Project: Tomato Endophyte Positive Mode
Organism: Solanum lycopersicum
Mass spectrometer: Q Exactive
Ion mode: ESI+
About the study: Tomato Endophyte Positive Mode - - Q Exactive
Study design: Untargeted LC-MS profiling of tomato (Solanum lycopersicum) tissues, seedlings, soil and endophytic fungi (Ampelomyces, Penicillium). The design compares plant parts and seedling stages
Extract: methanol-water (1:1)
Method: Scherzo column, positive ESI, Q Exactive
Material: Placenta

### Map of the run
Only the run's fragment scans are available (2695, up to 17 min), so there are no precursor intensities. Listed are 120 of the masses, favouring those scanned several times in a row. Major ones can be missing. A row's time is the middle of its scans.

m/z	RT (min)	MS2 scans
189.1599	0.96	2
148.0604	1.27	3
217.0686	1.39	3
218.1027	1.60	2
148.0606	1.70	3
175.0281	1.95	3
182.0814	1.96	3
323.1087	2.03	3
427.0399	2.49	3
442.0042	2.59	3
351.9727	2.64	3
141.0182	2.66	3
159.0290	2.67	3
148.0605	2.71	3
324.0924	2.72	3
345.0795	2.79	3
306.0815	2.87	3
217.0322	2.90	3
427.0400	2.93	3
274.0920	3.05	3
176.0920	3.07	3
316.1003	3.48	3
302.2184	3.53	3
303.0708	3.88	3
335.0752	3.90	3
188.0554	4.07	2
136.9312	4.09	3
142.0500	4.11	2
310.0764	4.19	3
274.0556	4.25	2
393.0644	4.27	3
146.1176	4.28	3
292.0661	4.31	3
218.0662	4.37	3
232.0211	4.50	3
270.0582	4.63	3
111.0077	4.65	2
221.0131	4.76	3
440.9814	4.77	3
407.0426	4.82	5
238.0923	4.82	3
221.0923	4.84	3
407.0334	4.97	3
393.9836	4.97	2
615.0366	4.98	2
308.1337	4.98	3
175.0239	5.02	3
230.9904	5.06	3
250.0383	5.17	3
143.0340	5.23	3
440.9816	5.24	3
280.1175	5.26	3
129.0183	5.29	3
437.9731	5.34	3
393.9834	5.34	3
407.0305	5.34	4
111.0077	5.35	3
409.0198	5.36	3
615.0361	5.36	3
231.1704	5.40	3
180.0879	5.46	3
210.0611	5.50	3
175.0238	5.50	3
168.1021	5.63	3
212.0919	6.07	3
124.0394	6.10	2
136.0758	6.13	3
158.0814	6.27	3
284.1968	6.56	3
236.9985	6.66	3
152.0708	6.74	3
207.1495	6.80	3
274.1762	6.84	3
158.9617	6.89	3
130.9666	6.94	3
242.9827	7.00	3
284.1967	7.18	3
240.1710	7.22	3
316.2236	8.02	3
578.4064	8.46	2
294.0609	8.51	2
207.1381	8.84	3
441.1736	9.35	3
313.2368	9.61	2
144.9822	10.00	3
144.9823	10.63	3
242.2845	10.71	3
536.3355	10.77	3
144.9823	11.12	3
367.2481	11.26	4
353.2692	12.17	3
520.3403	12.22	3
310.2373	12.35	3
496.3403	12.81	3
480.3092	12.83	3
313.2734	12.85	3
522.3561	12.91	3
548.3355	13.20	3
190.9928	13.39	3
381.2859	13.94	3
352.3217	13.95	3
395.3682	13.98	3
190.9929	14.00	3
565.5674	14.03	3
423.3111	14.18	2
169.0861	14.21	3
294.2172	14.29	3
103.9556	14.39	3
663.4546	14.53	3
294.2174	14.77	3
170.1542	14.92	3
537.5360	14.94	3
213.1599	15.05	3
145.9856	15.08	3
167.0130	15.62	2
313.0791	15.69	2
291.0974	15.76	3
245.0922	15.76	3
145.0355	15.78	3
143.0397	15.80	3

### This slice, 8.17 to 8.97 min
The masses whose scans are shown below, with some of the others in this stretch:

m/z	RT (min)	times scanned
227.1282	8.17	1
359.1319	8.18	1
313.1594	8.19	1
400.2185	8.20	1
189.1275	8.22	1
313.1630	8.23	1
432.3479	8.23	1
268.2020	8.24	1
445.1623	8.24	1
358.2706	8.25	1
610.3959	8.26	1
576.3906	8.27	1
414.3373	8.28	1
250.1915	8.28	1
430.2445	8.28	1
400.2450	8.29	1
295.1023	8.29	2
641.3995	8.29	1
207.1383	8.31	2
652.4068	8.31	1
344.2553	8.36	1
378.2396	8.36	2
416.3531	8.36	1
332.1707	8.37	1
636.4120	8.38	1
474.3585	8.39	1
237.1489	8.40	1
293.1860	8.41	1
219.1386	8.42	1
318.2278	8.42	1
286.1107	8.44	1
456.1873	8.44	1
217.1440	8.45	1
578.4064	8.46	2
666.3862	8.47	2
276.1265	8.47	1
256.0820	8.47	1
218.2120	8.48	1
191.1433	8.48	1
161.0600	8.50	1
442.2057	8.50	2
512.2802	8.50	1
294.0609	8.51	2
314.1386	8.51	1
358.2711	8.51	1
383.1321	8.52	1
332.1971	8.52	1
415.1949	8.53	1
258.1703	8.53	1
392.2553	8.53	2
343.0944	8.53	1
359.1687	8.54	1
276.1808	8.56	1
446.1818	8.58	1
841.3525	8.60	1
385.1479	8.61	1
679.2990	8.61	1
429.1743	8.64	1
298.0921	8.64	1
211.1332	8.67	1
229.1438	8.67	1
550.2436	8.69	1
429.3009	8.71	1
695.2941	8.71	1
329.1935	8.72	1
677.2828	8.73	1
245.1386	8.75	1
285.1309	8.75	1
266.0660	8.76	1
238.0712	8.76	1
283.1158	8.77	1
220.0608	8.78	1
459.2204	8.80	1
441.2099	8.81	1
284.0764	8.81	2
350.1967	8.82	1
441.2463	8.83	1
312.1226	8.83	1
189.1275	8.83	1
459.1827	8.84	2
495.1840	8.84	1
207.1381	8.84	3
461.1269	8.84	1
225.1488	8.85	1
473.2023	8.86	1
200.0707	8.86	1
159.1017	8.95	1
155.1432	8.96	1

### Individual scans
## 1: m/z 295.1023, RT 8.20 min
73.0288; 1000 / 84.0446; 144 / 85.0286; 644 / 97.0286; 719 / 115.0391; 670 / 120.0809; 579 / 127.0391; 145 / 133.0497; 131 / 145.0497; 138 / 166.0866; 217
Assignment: Neutral losses: C6H10O5 to 133.0497, C6H12O6 to 115.0391. Small ions: 127.0391 C6H7O3+, 115.0391 C5H7O3+, 97.0286 C5H5O2+, 85.0286 C4H5O2+, 84.0446 C4H6NO+, 73.0288 C3H5O2+.

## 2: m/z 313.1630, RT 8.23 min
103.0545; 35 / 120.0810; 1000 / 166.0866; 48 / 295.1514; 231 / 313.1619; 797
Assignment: Small ions: 120.0810 C8H10N+.

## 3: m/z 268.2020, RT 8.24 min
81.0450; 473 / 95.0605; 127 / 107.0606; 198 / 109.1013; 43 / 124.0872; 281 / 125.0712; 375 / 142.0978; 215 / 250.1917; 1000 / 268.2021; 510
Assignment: [M+H]+ of C14H25N3O2; best candidate, uncertain: CCCCCCCC(=O)NC(CO)Cc1cnc[nH]1. Estimated probability 0.64. Class: Fatty Acyls.
Peaks: 81.0450 C4H5N2+ | 95.0605 C5H7N2+ | 107.0606 C6H7N2+ | 109.1013 C8H13+ | 124.0872 C6H10N3+ | 125.0712 C6H9N2O+ | 142.0978 C6H12N3O+ | 250.1917 C14H24N3O+ (loss of H2O) | 268.2021 C14H26N3O2+ (precursor)
Possible structures for C14H25N3O2 [M+H]+ (probability): 0.64 CCCCCCCC(=O)NC(CO)Cc1cnc[nH]1 | 0.36 not listed

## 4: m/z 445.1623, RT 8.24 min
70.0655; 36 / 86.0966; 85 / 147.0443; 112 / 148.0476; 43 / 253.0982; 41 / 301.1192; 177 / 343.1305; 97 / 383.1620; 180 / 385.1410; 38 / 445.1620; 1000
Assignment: Ion C17H30N2NaO8S+, likely [M+Na]+ of C17H30N2O8S; structure open. Estimated probability 0.79.
Peaks: 70.0655 C4H8N+ | 86.0966 C5H12N+ | 147.0443 C9H7O2+ | 253.0982 C10H18N2NaO2S+ | 343.1305 C13H24N2NaO5S+ | 383.1620 C16H28N2NaO5S+ (loss of CH2O3) | 385.1410 C15H26N2NaO6S+ (loss of C2H4O2) | 445.1620 C17H30N2NaO8S+ (precursor)
Possible structures for C17H30N2O8S [M+Na]+ (probability): 0.15 CC(O)(CC(=O)O)CC(=O)SCCNC(=O)CCNC(=O)C(O)C(C)(C)CO (in silico) | 0.85 not listed

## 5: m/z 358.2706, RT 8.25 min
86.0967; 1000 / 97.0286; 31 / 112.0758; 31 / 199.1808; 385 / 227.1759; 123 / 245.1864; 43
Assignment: Ion C18H36N3O4+, likely [M+H]+ of C18H35N3O4; structure open. Estimated probability 0.97.
Peaks: 86.0967 C5H12N+ | 199.1808 C11H23N2O+ | 227.1759 C12H23N2O2+ | 245.1864 C12H25N2O3+
Possible structures for C18H35N3O4 [M+H]+ (probability): 0.15 Leu-leu-leu, CC(C)CC(N)C(=O)NC(CC(C)C)C(=O)NC(CC(C)C)C(=O)O | 0.04 Ile-Ile-Ile, CCC(C)C(N)C(=O)NC(C(=O)NC(C(=O)O)C(C)CC)C(C)CC | 0.81 not listed

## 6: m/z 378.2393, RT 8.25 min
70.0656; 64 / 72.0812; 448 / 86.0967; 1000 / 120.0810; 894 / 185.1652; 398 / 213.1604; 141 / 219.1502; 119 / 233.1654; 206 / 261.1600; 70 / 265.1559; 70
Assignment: Ion C20H32N3O4+, likely [M+H]+ of C20H31N3O4; structure open. Estimated probability 0.97. Class: Polypeptides.
Peaks: 70.0656 C4H8N+ | 72.0812 C4H10N+ | 86.0967 C5H12N+ | 120.0810 C8H10N+ | 185.1652 C10H21N2O+ | 213.1604 C11H21N2O2+ | 219.1502 C13H19N2O+ | 233.1654 C14H21N2O+ | 261.1600 C15H21N2O2+ | 265.1559 C14H21N2O3+
Possible structures for C20H31N3O4 [M+H]+ (probability): 0.19 Val-Leu-Phe, CC(C)CC(NC(=O)C(N)C(C)C)C(=O)NC(Cc1ccccc1)C(=O)O | 0.08 Val-Ile-Phe, CCC(C)C(NC(=O)C(N)C(C)C)C(=O)NC(Cc1ccccc1)C(=O)O | 0.73 not listed

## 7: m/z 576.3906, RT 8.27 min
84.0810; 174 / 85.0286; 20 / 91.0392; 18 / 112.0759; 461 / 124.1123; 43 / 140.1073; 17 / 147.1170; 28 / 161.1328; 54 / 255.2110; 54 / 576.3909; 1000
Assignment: Best ion formula, uncertain: C33H54NO7+. Estimated probability 0.76.
Peaks: 84.0810 C5H10N+ | 85.0286 C4H5O2+ | 112.0759 C6H10NO+ | 124.1123 C8H14N+ | 147.1170 C11H15+ | 161.1328 C12H17+ | 255.2110 C19H27+ | 576.3909 C33H54NO7+ (precursor)

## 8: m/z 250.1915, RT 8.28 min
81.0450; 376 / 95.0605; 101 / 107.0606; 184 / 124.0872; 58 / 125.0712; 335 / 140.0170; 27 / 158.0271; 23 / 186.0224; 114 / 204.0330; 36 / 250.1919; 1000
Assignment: Comes out with scan 3, and together they fit one molecule, C14H25N3O2, as [M+H]+ there and [M+H-H2O]+ here. The ion is then C14H24N3O+.
Peaks: 81.0450 C4H5N2+ | 95.0605 C5H7N2+ | 107.0606 C6H7N2+ | 124.0872 C6H10N3+ | 125.0712 C6H9N2O+ | 250.1919 C14H24N3O+ (precursor)

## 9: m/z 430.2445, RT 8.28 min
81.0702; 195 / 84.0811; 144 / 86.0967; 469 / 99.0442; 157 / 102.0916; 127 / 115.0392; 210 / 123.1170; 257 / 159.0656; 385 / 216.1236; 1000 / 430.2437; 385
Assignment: Best ion formula, uncertain: C21H36NO8+. Estimated probability 0.58.
Peaks: 81.0702 C6H9+ | 84.0811 C5H10N+ | 86.0967 C5H12N+ | 99.0442 C5H7O2+ | 102.0916 C5H12NO+ | 115.0392 C5H7O3+ | 123.1170 C9H15+ | 159.0656 C7H11O4+ | 216.1236 C10H18NO4+ | 430.2437 C21H36NO8+ (precursor)
Possible structures for C21H35NO8 [M+H]+ (probability): 0.14 CC1(C)CC(OC(=O)CCCC(=O)O)CC(C)(C)N1CCOC(=O)CCCC(=O)O (in silico) | 0.86 not listed

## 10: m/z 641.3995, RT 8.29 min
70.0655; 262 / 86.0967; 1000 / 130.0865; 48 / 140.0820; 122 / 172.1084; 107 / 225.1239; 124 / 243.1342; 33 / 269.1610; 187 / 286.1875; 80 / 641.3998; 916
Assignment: Best ion formula, uncertain: C29H53N8O8+. Estimated probability 0.66.
Peaks: 70.0655 C4H8N+ | 86.0967 C5H12N+ | 130.0865 C6H12NO2+ | 140.0820 C6H10N3O+ | 172.1084 C7H14N3O2+ | 225.1239 C11H17N2O3+ | 286.1875 C12H24N5O3+ | 641.3998 C29H53N8O8+ (precursor)

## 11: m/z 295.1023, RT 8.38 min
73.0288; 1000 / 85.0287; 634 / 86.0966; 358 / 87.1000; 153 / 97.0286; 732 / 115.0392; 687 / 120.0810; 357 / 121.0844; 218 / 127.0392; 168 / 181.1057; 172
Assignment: Neutral losses: C6H12O6 to 115.0392. Small ions: 127.0392 C6H7O3+, 115.0392 C5H7O3+, 97.0286 C5H5O2+, 86.0966 C5H12N+, 85.0287 C4H5O2+, 73.0288 C3H5O2+.

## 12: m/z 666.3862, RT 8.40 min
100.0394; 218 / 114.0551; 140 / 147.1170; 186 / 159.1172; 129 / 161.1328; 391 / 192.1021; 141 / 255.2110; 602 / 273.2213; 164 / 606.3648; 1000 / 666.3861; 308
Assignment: Best ion formula, uncertain: C35H56NO11+. Estimated probability 0.59.
Peaks: 100.0394 C4H6NO2+ | 114.0551 C5H8NO2+ | 147.1170 C11H15+ | 159.1172 C12H15+ | 161.1328 C12H17+ | 192.1021 C11H14NO2+ | 255.2110 C19H27+ | 273.2213 C19H29O+ | 606.3648 C33H52NO9+ (loss of C2H4O2) | 666.3861 C35H56NO11+ (precursor)

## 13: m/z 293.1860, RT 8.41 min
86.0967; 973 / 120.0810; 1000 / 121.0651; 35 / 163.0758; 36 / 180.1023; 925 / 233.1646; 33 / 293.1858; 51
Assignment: [M+H]+ of C16H24N2O3; probably COC(=O)C(Cc1ccccc1)NC(=O)C(N)CC(C)C or a near isomer. Estimated probability 0.70. Class: Carboxylic acids and derivatives.
Peaks: 86.0967 C5H12N+ | 120.0810 C8H10N+ | 180.1023 C10H14NO2+ | 293.1858 C16H25N2O3+ (precursor)

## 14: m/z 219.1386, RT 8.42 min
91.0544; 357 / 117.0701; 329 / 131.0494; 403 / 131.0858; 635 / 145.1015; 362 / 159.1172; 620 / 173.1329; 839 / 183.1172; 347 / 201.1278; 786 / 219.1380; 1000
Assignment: Neutral losses: H2O to 201.1278, 2 H2O to 183.1172, CH2O2 to 173.1329, C2H4O2 to 159.1172. Small ions: 173.1329 C13H17+, 159.1172 C12H15+, 145.1015 C11H13+, 131.0858 C10H11+, 117.0701 C9H9+, 91.0544 C7H7+.

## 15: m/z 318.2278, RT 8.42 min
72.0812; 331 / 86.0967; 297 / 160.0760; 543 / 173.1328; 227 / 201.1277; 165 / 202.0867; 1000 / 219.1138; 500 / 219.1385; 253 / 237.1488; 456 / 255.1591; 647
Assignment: Best ion formula, uncertain: C16H32NO5+. This scan alone may not settle the call. Estimated probability 0.74.
Peaks: 72.0812 C4H10N+ | 86.0967 C5H12N+ | 160.0760 C10H10NO+ | 173.1328 C13H17+ | 201.1277 C14H17O+ | 219.1385 C14H19O2+ | 237.1488 C14H21O3+ | 255.1591 C14H23O4+

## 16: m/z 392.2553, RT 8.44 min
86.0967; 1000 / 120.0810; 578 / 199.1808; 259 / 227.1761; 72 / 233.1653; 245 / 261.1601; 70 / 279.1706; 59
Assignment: Tentatively Leu-Leu-Phe, CC(C)CC(N)C(=O)NC(CC(C)C)C(=O)NC(Cc1ccccc1)C(=O)O or a related isomer (C21H33N3O4, [M+H]+). Estimated probability 0.52. Class: Polypeptides.
Peaks: 86.0967 C5H12N+ | 120.0810 C8H10N+ | 199.1808 C11H23N2O+ | 227.1761 C12H23N2O2+ | 233.1653 C14H21N2O+ | 261.1601 C15H21N2O2+ | 279.1706 C15H23N2O3+
Possible structures for C21H33N3O4 [M+H]+ (probability): 0.21 Leu-Leu-Phe, CC(C)CC(N)C(=O)NC(CC(C)C)C(=O)NC(Cc1ccccc1)C(=O)O | 0.05 Ile-Leu-Phe, CCC(C)C(N)C(=O)NC(CC(C)C)C(=O)NC(Cc1ccccc1)C(=O)O | 0.05 Leu-Ile-Phe, CCC(C)C(NC(=O)C(N)CC(C)C)C(=O)NC(Cc1ccccc1)C(=O)O | 0.04 Ile-Ile-Phe, CCC(C)C(N)C(=O)NC(C(=O)NC(Cc1ccccc1)C(=O)O)C(C)CC | 0.65 not listed

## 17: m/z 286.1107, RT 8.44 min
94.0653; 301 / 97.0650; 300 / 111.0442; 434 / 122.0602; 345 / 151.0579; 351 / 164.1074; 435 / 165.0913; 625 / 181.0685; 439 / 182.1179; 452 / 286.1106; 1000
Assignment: Best ion formula, uncertain: C13H20NO4S+. This scan alone may not settle the call. Estimated probability 0.90.
Peaks: 94.0653 C6H8N+ | 97.0650 C6H9O+ | 111.0442 C6H7O2+ | 122.0602 C7H8NO+ | 151.0579 C9H11S+ | 164.1074 C10H14NO+ | 165.0913 C10H13O2+ | 181.0685 C10H13OS+ | 182.1179 C10H16NO2+ | 286.1106 C13H20NO4S+ (precursor)

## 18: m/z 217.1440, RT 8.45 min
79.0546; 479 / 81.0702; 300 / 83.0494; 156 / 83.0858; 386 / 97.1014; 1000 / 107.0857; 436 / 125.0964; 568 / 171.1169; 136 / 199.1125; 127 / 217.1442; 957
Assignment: Small ions: 125.0964 C8H13O+, 97.1014 C7H13+, 83.0858 C6H11+, 83.0494 C5H7O+, 81.0702 C6H9+.

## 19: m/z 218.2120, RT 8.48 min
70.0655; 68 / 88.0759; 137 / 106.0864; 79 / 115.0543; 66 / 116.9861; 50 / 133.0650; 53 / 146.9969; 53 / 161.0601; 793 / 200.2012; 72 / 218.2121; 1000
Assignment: The ion is C12H28NO2+. This scan alone may not settle the call.

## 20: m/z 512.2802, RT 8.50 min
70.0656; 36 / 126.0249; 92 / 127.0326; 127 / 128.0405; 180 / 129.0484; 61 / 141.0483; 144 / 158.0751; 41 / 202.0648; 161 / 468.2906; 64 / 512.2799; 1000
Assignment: Tentative formulas, best first: C25H42N3O6S+ 0.09. Neutral losses: CO2 to 468.2906. Small ions: 70.0656 C4H8N+.

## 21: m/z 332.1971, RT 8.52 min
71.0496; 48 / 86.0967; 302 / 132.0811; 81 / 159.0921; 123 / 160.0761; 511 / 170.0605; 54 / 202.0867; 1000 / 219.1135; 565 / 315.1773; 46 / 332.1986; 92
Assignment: Tentatively COC(=O)C(Cc1c[nH]c2ccccc12)NC(=O)C(N)CC(C)C or a related isomer (C18H25N3O3, [M+H]+). Estimated probability 0.61. Class: Carboxylic acids and derivatives.
Peaks: 71.0496 C4H7O+ | 86.0967 C5H12N+ | 132.0811 C9H10N+ | 159.0921 C10H11N2+ | 160.0761 C10H10NO+ | 170.0605 C11H8NO+ | 202.0867 C12H12NO2+ | 219.1135 C12H15N2O2+ | 332.1986 C18H26N3O3+ (precursor)

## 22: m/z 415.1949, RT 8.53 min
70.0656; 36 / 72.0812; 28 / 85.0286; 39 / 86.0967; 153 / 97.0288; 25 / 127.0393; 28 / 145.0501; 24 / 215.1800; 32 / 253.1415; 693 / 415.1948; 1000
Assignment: Neutral losses: C6H10O5 to 253.1415. Small ions: 86.0967 C5H12N+, 85.0286 C4H5O2+, 70.0656 C4H8N+.

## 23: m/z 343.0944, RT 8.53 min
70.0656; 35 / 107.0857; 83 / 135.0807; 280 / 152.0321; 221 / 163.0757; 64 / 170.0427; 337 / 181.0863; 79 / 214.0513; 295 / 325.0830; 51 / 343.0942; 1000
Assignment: Ion C12H20N2NaO6S+, likely [M+Na]+ of C12H20N2O6S; structure open. Estimated probability 0.78.
Peaks: 70.0656 C4H8N+ | 107.0857 C8H11+ | 135.0807 C9H11O+ | 152.0321 C5H7NNaO3+ | 163.0757 C10H11O2+ | 170.0427 C5H9NNaO4+ | 181.0863 C10H13O3+ | 214.0513 C7H13NNaO3S+ | 325.0830 C12H18N2NaO5S+ (loss of H2O) | 343.0942 C12H20N2NaO6S+ (precursor)

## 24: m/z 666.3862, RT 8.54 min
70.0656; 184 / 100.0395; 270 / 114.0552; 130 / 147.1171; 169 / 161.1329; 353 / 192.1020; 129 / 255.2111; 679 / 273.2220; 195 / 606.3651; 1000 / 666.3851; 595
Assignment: Best ion formula, uncertain: C35H56NO11+. Estimated probability 0.59.
Peaks: 70.0656 C4H8N+ | 100.0395 C4H6NO2+ | 114.0552 C5H8NO2+ | 147.1171 C11H15+ | 161.1329 C12H17+ | 192.1020 C11H14NO2+ | 255.2111 C19H27+ | 273.2220 C19H29O+ | 606.3651 C33H52NO9+ (loss of C2H4O2) | 666.3851 C35H56NO11+ (precursor)

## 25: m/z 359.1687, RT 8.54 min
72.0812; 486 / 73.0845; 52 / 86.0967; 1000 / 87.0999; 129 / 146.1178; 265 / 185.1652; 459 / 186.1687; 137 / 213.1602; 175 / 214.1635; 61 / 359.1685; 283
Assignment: Small ions: 146.1178 C7H16NO2+, 86.0967 C5H12N+, 72.0812 C4H10N+.

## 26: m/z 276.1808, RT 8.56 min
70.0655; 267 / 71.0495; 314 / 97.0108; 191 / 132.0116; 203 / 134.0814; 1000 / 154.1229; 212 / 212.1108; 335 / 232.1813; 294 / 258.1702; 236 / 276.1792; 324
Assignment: Ion C13H26NO5+, likely [M+H]+ of C13H25NO5; structure open. Estimated probability 0.78. Class: Carboxylic acids and derivatives.
Peaks: 70.0655 C4H8N+ | 71.0495 C4H7O+ | 134.0814 C5H12NO3+ | 154.1229 C9H16NO+ | 258.1702 C13H24NO4+ (loss of H2O) | 276.1792 C13H26NO5+ (precursor)

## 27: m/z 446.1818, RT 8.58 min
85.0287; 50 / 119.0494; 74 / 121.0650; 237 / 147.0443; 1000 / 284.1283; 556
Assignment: Tentatively O=C(C=Cc1ccc(OC2OC(CO)C(O)C(O)C2O)cc1)NCCc1ccc(O)cc1 or a related isomer (C23H27NO8, [M+H]+). Estimated probability 0.52. Class: Organooxygen compounds.
Peaks: 85.0287 C4H5O2+ | 119.0494 C8H7O+ | 121.0650 C8H9O+ | 147.0443 C9H7O2+ | 284.1283 C17H18NO3+

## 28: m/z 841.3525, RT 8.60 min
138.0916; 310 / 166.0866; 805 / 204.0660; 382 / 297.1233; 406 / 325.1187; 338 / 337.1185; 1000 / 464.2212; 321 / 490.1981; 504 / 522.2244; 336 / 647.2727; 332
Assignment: Tentatively COC(=O)C1C(=O)c2c([nH]c(Cc3[nH]c(C=O)c(C)c3CCOC3OC(CO)C(O)C(O)C3O)c2C)C1c1[nH]c(CC2NC(=O)C(C(O)CO)=C2C)c(C)c1CCC(=O)O or a related isomer (C41H52N4O15, [M+H]+). Estimated probability 0.55. Class: Tetrapyrroles and derivatives.
Peaks: 138.0916 C8H12NO+ | 166.0866 C9H12NO2+ | 204.0660 C11H10NO3+ | 297.1233 C17H17N2O3+ | 325.1187 C18H17N2O4+ | 337.1185 C19H17N2O4+ | 490.1981 C27H28N3O6+ | 522.2244 C28H32N3O7+

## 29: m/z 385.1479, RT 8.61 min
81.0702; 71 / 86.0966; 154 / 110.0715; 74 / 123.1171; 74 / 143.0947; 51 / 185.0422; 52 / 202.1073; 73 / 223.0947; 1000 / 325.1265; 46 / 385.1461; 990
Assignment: Tentative formulas, best first: C14H21N6O7+ 0.13. Neutral losses: C6H10O5 to 223.0947. Small ions: 123.1171 C9H15+, 110.0715 C5H8N3+, 86.0966 C5H12N+, 81.0702 C6H9+.

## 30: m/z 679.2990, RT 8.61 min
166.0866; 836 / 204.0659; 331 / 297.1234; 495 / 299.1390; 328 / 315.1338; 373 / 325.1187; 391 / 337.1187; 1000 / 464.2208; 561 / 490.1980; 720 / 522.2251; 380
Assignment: [M+H]+ of C35H42N4O10; best candidate, uncertain: Hv-NCC-1, COC(=O)C1C(=O)c2c([nH]c(Cc3[nH]c(C=O)c(C)c3CCO)c2C)C1c1[nH]c(CC2NC(=O)C(C(O)CO)=C2C)c(C)c1CCC(=O)O. Estimated probability 0.58. Class: Tetrapyrroles and derivatives.
Peaks: 166.0866 C9H12NO2+ | 204.0659 C11H10NO3+ | 297.1234 C17H17N2O3+ | 299.1390 C17H19N2O3+ | 315.1338 C17H19N2O4+ | 325.1187 C18H17N2O4+ | 337.1187 C19H17N2O4+ | 490.1980 C27H28N3O6+ | 522.2251 C28H32N3O7+
Possible structures for C35H42N4O10 [M+H]+ (probability): 0.58 Hv-NCC-1, COC(=O)C1C(=O)c2c([nH]c(Cc3[nH]c(C=O)c(C)c3CCO)c2C)C1c1[nH]c(CC2NC(=O)C(C(O)CO)=C2C)c(C)c1CCC(=O)O | 0.42 not listed

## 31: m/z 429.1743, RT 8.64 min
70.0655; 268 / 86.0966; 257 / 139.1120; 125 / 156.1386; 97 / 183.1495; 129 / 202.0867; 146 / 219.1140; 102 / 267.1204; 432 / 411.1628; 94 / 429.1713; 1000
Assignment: Tentative formulas, best first: C19H26N4NaO6+ 0.13. Neutral losses: H2O to 411.1628, C6H10O5 to 267.1204. Small ions: 156.1386 C9H18NO+, 139.1120 C9H15O+, 86.0966 C5H12N+, 70.0655 C4H8N+.

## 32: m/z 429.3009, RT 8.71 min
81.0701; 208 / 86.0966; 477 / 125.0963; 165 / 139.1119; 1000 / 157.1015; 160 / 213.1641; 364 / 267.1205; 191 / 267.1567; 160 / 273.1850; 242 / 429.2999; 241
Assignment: Small ions: 157.1015 C12H13+, 139.1119 C9H15O+, 125.0963 C8H13O+, 86.0966 C5H12N+, 81.0701 C6H9+.

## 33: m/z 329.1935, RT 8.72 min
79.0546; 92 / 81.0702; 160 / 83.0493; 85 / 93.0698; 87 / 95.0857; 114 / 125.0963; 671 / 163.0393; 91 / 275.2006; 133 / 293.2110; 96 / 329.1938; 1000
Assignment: Best ion formula, uncertain: C13H25N6O4+. The call may need more than this one scan. Estimated probability 0.68.
Peaks: 79.0546 C6H7+ | 81.0702 C6H9+ | 83.0493 C5H7O+ | 93.0698 C7H9+ | 95.0857 C7H11+ | 125.0963 C8H13O+ | 163.0393 C9H7O3+ | 329.1938 C13H25N6O4+ (precursor)
Possible structures for C13H24N6O4 [M+H]+ (probability): 0.15 H-Gly-Pro-Arg-OH, NCC(=O)N1CCCC1C(=O)NC(CCCN=C(N)N)C(=O)O | 0.85 not listed

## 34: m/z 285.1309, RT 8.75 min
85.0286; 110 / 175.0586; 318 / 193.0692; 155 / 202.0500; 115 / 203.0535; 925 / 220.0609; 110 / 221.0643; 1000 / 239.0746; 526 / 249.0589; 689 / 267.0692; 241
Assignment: Best ion formula, uncertain: C12H22NaO6+. This scan alone may not settle the call. Some main peaks are unassigned, so the spectrum may be mixed.

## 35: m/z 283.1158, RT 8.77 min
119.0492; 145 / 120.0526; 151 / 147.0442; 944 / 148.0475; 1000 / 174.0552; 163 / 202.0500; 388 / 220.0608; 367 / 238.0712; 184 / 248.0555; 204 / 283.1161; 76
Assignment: Best ion formula, uncertain: C12H20NaO6+. This scan alone may not settle the call. Some main peaks are unassigned, so the spectrum may be mixed.

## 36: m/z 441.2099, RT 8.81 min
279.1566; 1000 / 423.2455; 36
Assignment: Best ion formula, uncertain: C20H34NaO9+. Estimated probability 0.77.
Peaks: 279.1566 C14H24NaO4+

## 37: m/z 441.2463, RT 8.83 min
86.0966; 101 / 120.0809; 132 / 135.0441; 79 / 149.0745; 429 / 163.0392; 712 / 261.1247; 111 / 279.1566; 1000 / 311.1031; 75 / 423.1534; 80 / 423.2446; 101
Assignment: Small ions: 120.0809 C8H10N+, 86.0966 C5H12N+.

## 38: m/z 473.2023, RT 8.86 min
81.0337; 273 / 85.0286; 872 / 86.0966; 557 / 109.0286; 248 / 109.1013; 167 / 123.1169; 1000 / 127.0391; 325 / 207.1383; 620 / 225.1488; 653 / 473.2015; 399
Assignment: Small ions: 127.0391 C6H7O3+, 123.1169 C9H15+, 109.1013 C8H13+, 109.0286 C6H5O2+, 86.0966 C5H12N+, 85.0286 C4H5O2+, 81.0337 C5H5O+.

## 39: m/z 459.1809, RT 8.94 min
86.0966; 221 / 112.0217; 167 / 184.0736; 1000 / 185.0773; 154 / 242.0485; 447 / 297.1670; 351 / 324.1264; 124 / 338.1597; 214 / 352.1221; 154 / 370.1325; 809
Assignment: Small ions: 86.0966 C5H12N+.

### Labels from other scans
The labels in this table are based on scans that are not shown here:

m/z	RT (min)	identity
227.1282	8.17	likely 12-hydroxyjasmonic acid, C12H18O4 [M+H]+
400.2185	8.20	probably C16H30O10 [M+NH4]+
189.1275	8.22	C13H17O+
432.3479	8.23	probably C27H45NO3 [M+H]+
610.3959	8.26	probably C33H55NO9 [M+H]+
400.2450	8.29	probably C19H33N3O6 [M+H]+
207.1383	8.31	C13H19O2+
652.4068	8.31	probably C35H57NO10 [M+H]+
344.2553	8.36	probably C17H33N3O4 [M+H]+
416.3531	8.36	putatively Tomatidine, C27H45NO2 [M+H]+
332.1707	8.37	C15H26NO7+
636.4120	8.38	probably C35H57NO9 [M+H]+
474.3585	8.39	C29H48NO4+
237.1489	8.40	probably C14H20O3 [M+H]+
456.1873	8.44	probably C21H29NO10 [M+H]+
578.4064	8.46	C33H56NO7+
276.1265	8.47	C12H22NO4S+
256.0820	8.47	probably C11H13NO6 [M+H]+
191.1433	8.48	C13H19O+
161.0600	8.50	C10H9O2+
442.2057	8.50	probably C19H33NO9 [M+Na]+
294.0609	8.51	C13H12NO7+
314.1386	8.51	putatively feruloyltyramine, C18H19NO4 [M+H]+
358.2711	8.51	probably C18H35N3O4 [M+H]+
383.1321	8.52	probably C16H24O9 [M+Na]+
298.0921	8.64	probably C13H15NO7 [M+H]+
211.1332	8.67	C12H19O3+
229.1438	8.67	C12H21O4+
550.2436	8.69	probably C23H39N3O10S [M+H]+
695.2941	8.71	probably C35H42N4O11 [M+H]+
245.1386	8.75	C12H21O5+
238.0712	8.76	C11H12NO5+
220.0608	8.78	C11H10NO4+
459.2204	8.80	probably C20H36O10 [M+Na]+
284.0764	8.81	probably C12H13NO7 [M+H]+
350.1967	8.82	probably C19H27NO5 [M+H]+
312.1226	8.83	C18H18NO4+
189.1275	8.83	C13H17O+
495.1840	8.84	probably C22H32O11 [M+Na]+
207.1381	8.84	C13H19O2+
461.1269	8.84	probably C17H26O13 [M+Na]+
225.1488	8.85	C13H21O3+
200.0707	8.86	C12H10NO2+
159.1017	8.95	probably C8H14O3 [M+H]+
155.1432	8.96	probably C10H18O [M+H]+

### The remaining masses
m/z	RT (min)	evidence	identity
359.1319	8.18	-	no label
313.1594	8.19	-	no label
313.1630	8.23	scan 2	no label
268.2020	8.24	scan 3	tentatively CCCCCCCC(=O)NC(CO)Cc1cnc[nH]1, C14H25N3O2 [M+H]+
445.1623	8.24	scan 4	probably C17H30N2O8S [M+Na]+
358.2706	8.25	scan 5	probably C18H35N3O4 [M+H]+
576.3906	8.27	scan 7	tentatively C33H54NO7+
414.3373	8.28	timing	probably [M+H-H2O]+ of the molecule that gives 432.3479 (C27H45NO3)
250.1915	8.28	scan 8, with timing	probably [M+H-H2O]+ of the molecule that gives 268.2020 (tentatively CCCCCCCC(=O)NC(CO)Cc1cnc[nH]1)
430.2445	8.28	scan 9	tentatively C21H36NO8+
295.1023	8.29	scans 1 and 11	no label
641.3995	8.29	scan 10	tentatively C29H53N8O8+
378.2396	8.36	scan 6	probably C20H31N3O4 [M+H]+
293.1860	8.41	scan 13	likely COC(=O)C(Cc1ccccc1)NC(=O)C(N)CC(C)C or an isomer, C16H24N2O3 [M+H]+
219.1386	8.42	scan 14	no label
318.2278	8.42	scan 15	tentatively C16H32NO5+
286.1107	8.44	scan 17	tentatively C13H20NO4S+
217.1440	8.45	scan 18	no label
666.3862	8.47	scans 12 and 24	tentatively C35H56NO11+
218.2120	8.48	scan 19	probably C12H28NO2+
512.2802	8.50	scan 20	no label
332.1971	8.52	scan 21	tentatively COC(=O)C(Cc1c[nH]c2ccccc12)NC(=O)C(N)CC(C)C or an isomer, C18H25N3O3 [M+H]+
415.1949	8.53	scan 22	no label
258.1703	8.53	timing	probably [M+H-H2O]+ of the molecule that gives 276.1808 (C13H25NO5)
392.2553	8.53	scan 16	tentatively Leu-Leu-Phe or an isomer, C21H33N3O4 [M+H]+
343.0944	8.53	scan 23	probably C12H20N2O6S [M+Na]+
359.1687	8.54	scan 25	no label
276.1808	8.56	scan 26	probably C13H25NO5 [M+H]+
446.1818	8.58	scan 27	tentatively O=C(C=Cc1ccc(OC2OC(CO)C(O)C(O)C2O)cc1)NCCc1ccc(O)cc1 or an isomer, C23H27NO8 [M+H]+
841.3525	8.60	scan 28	tentatively COC(=O)C1C(=O)c2c([nH]c(Cc3[nH]c(C=O)c(C)c3CCOC3OC(CO)C(O)C(O)C3O)c2C)C1c1[nH]c(CC2NC(=O)C(C(O)CO)=C2C)c(C)c1CCC(=O)O or an isomer, C41H52N4O15 [M+H]+
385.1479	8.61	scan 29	no label
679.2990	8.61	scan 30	tentatively Hv-NCC-1, C35H42N4O10 [M+H]+
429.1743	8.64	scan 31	no label
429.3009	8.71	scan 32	no label
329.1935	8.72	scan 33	tentatively C13H25N6O4+
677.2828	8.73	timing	probably [M+H-H2O]+ of the molecule that gives 695.2941 (C35H42N4O11)
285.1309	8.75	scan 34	tentatively C12H22NaO6+ (the spectrum may be mixed)
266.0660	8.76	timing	probably [M+H-H2O]+ of the molecule that gives 284.0764 (C12H13NO7)
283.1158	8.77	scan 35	tentatively C12H20NaO6+ (the spectrum may be mixed)
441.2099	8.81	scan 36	tentatively C20H34NaO9+
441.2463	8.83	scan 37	no label
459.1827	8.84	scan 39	no label
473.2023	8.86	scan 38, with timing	probably [M+H]+ of the molecule that gives 495.1840 (C22H32O11)

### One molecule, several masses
- At 8.23 min, 2 masses probably come from one molecule, C27H45NO3: 432.3479 [M+H]+ and 414.3373 [M+H-H2O]+.
- At 8.24 min, 2 masses probably come from one molecule, tentatively CCCCCCCC(=O)NC(CO)Cc1cnc[nH]1 (C14H25N3O2): 268.2020 [M+H]+ and 250.1915 [M+H-H2O]+.
- At 8.56 min, 2 masses probably come from one molecule, C13H25NO5: 276.1808 [M+H]+ and 258.1703 [M+H-H2O]+.
- At 8.71 min, 2 masses probably come from one molecule, C35H42N4O11: 695.2941 [M+H]+ and 677.2828 [M+H-H2O]+.
- At 8.81 min, 2 masses probably come from one molecule, C12H13NO7: 284.0764 [M+H]+ and 266.0660 [M+H-H2O]+.
- At 8.84 min, 2 masses probably come from one molecule, C22H32O11: 495.1840 [M+Na]+ and 473.2023 [M+H]+.